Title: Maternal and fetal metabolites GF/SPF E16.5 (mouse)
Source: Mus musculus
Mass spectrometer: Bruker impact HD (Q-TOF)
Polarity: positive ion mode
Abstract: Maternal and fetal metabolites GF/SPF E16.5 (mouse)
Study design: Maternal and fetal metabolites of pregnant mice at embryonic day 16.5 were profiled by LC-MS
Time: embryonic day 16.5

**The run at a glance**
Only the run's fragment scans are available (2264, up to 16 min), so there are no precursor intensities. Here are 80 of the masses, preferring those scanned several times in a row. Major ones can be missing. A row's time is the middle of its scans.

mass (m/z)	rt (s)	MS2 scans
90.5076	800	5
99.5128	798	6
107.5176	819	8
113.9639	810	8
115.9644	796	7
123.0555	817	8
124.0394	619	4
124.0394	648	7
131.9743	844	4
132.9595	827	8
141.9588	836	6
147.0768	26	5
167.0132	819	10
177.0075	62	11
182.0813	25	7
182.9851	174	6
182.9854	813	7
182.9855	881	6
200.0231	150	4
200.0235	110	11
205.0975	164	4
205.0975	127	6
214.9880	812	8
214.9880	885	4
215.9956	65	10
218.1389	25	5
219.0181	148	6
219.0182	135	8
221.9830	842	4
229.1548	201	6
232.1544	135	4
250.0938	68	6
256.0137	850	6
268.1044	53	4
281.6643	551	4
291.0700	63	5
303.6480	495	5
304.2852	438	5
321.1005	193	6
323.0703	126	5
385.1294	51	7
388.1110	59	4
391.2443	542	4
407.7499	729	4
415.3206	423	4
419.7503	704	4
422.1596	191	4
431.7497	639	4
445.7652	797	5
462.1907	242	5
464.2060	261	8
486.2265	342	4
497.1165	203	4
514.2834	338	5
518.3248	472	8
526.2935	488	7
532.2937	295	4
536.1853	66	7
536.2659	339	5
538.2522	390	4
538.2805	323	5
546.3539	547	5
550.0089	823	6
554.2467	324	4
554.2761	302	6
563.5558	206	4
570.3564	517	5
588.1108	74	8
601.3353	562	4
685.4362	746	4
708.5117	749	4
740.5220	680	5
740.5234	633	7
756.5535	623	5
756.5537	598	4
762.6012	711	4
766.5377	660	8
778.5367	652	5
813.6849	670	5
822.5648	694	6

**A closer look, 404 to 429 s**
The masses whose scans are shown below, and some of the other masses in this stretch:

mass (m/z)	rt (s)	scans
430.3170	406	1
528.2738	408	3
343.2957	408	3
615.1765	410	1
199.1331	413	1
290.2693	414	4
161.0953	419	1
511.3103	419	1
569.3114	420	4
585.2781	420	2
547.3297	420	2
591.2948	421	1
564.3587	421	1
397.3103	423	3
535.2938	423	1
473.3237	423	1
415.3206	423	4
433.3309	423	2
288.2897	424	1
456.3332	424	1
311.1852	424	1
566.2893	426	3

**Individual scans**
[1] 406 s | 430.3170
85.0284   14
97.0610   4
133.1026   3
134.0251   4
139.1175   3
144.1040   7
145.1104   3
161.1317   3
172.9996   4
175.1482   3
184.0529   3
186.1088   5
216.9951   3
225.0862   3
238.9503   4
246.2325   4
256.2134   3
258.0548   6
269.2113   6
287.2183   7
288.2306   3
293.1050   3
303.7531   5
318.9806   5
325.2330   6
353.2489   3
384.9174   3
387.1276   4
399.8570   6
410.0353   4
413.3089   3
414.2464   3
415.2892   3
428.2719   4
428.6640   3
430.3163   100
By mass alone: 161.1317 C12H17+, 85.0284 C4H5O2+. No confident formula. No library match.

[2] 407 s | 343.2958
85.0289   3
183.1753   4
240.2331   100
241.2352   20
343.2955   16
Composition C19H39N2O3+; not identified further. (p = 1.00) Class: Carboxylic acids and derivatives.

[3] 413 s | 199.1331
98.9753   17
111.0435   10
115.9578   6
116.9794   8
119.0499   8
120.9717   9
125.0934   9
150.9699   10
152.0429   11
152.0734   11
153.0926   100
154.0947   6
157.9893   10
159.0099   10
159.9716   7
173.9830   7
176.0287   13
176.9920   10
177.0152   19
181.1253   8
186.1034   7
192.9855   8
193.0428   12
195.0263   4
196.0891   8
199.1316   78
Fragments: 119.0499 C8H7O+, 111.0435 C6H7O2+. Tentative composition C11H19O3+. Some main peaks are unassigned, so the spectrum may be mixed.

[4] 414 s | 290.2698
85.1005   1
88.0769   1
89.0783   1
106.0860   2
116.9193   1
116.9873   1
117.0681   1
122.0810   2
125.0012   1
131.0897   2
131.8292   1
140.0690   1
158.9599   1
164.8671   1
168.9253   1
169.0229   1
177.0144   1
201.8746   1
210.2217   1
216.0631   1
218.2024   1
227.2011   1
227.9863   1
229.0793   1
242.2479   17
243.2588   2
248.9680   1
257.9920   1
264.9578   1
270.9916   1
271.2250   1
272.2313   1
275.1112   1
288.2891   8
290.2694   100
Peaks explained: 242.2479 C15H32NO+, 227.2011 C14H27O2+, 210.2217 C14H28N+, 122.0810 C4H12NO3+, 106.0860 C4H12NO2+, 85.1005 C6H13+. Tentative composition C16H36NO3+. (p = 0.66)

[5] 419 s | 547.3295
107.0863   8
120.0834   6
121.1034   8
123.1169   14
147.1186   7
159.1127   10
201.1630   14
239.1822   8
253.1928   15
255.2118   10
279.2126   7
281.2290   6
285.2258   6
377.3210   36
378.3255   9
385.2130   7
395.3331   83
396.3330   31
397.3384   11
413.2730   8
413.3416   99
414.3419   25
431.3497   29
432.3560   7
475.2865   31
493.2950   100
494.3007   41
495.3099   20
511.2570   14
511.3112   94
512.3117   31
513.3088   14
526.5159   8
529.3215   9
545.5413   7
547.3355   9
Fragment formulas: 511.3112 C28H47O6S+, 475.2865 C28H43O4S+, 395.3331 C25H47OS+, 255.2118 C19H27+, 201.1630 C15H21+, 123.1169 C9H15+. C28H51O8S+; most likely C28H50O8S as [M+H]+. No structure assigned.

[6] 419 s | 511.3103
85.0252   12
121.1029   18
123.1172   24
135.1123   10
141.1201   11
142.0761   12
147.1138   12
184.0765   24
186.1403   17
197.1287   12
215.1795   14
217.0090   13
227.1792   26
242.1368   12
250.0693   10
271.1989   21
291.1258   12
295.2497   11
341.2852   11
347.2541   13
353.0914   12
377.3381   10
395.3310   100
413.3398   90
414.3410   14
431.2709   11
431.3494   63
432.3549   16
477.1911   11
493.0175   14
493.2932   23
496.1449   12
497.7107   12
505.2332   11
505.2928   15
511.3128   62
Elutes with scan 5, and the two masses fit one molecule, C28H50O8S, as [M+H]+ there and [M+H-2H2O]+ here. Going by this scan only: By mass alone: 135.1123 C5H15N2O2+, 123.1172 C9H15+. No confident formula. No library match.

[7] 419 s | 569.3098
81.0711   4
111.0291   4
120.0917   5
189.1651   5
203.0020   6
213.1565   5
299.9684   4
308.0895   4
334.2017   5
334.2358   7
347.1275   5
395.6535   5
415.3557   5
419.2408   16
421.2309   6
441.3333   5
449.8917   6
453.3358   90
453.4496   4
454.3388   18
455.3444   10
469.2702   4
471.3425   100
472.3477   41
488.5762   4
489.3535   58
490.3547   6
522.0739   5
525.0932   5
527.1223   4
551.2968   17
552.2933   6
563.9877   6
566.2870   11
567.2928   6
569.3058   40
Comes out with scan 5, and the two masses fit one molecule, C28H50O8S, as [M+H]+ there and [M+Na]+ here. So this ion is probably C28H50NaO8S+.

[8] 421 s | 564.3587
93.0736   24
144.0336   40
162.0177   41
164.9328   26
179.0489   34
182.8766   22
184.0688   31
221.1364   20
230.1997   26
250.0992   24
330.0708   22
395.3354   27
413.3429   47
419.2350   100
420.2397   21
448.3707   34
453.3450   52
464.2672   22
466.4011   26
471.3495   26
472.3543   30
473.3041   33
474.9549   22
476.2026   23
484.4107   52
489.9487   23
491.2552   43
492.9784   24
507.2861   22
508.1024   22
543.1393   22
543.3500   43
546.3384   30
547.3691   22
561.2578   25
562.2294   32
Tentative composition C28H54NO8S+. Another ion of the same compound would help confirm this.

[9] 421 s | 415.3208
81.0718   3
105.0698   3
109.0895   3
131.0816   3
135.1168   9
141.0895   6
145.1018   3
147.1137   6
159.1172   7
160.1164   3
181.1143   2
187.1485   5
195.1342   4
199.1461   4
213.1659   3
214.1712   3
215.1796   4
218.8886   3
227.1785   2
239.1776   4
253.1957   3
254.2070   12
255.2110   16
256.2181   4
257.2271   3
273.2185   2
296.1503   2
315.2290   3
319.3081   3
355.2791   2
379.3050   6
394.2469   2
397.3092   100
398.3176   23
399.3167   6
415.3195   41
Peaks explained: 397.3092 C27H41O2+, 255.2110 C19H27+. Composition C27H43O3+; not identified further. (p = 1.00) Class: Steroids and steroid derivatives.

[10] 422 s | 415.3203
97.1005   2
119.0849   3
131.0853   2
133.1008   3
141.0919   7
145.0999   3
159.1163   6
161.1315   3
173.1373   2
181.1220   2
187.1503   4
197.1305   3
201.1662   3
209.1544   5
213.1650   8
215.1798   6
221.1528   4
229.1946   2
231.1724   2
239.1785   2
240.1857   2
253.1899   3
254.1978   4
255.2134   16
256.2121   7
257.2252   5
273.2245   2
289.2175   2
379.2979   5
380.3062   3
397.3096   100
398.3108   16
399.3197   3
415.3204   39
Losses from the precursor: H2O to 397.3096. C27H43O3+; most likely C27H42O3 as [M+H]+. No structure assigned. This scan alone may not settle the call. (p = 0.71)

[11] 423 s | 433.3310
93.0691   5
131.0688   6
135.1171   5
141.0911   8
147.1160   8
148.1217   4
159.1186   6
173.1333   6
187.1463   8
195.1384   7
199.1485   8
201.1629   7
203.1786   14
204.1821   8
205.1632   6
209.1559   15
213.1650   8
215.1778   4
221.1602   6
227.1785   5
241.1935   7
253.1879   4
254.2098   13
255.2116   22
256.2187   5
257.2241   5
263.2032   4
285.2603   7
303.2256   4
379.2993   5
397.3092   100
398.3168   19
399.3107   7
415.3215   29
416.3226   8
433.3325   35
Fragments: 415.3215 C27H43O3+, 397.3092 C27H41O2+. Composition C27H45O4+; not identified further. (p = 1.00) Class: Steroids and steroid derivatives.

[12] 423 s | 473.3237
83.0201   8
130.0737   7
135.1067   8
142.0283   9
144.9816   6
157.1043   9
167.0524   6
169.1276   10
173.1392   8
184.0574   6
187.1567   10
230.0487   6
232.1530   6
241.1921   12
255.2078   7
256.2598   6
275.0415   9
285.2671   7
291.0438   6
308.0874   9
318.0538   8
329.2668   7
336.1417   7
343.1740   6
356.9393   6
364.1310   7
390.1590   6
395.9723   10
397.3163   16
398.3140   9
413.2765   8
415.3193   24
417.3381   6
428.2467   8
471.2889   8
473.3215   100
By mass alone: 173.1392 C7H17N4O+. No confident formula. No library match.

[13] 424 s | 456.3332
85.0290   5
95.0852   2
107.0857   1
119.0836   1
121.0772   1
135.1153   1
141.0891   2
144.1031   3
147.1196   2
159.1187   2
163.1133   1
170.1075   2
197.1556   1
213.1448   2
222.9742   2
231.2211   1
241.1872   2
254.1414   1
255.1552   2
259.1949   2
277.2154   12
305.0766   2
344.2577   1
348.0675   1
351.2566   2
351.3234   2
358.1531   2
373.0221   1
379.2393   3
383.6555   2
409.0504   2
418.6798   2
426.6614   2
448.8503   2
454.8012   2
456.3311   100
By mass alone: 107.0857 C8H11+, 95.0852 C7H11+, 85.0290 C4H5O2+. No confident formula. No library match.

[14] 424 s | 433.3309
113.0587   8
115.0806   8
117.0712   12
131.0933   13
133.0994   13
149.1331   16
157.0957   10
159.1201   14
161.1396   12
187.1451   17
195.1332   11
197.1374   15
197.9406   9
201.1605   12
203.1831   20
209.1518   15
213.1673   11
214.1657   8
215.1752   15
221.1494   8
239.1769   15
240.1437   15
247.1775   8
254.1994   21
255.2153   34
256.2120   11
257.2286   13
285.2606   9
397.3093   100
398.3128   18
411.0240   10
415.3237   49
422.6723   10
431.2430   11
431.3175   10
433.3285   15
Losses from the precursor: 2 H2O to 397.3093. Fragments: 397.3093 C27H41O2+, 149.1331 C11H17+. Composition C27H45O4+; not identified further. Some main peaks are unassigned, so the spectrum may be mixed.

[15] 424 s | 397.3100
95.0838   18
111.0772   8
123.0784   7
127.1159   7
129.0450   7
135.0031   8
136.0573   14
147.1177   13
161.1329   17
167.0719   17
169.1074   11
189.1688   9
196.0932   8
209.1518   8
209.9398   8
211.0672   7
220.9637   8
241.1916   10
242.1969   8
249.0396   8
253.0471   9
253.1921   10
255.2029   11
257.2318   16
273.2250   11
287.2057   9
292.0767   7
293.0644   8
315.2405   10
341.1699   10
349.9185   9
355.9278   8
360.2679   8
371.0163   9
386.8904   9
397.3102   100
Tentative composition C27H41O2+. This scan alone may not settle the call.

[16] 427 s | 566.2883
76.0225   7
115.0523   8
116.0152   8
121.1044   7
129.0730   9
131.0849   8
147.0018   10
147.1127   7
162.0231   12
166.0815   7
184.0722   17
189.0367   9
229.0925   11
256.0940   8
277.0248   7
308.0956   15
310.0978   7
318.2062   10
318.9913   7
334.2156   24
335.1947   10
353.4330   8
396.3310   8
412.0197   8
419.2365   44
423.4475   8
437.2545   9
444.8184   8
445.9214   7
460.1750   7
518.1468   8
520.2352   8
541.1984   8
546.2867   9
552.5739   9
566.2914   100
By mass alone: 147.1127 C6H15N2O2+, 131.0849 C10H11+. No confident formula. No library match.

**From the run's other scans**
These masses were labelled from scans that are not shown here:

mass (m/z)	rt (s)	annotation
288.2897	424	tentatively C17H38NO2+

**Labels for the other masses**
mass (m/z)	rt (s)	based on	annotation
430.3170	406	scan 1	unknown
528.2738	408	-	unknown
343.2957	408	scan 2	C19H39N2O3+
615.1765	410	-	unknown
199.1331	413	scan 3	tentatively C11H19O3+ (the spectrum may be mixed)
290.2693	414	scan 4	tentatively C16H36NO3+
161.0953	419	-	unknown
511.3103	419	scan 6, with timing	probably [M+H-2H2O]+ of the molecule that gives 547.3297 (C28H50O8S)
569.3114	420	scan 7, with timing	probably [M+Na]+ of the molecule that gives 547.3297 (C28H50O8S)
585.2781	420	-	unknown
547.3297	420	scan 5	probably C28H50O8S [M+H]+
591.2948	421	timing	probably [M+2Na-H]+ of the molecule that gives 547.3297 (C28H50O8S)
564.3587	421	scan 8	tentatively C28H54NO8S+
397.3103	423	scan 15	tentatively C27H41O2+
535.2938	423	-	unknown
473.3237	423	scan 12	unknown
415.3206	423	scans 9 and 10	probably C27H42O3 [M+H]+
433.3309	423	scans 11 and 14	C27H45O4+
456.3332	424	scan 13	unknown
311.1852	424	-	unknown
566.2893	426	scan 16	unknown

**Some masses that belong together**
- At 420 s, 4 masses probably come from one molecule, C28H50O8S: 547.3297 [M+H]+, 569.3114 [M+Na]+, 511.3103 [M+H-2H2O]+ and 591.2948 [M+2Na-H]+.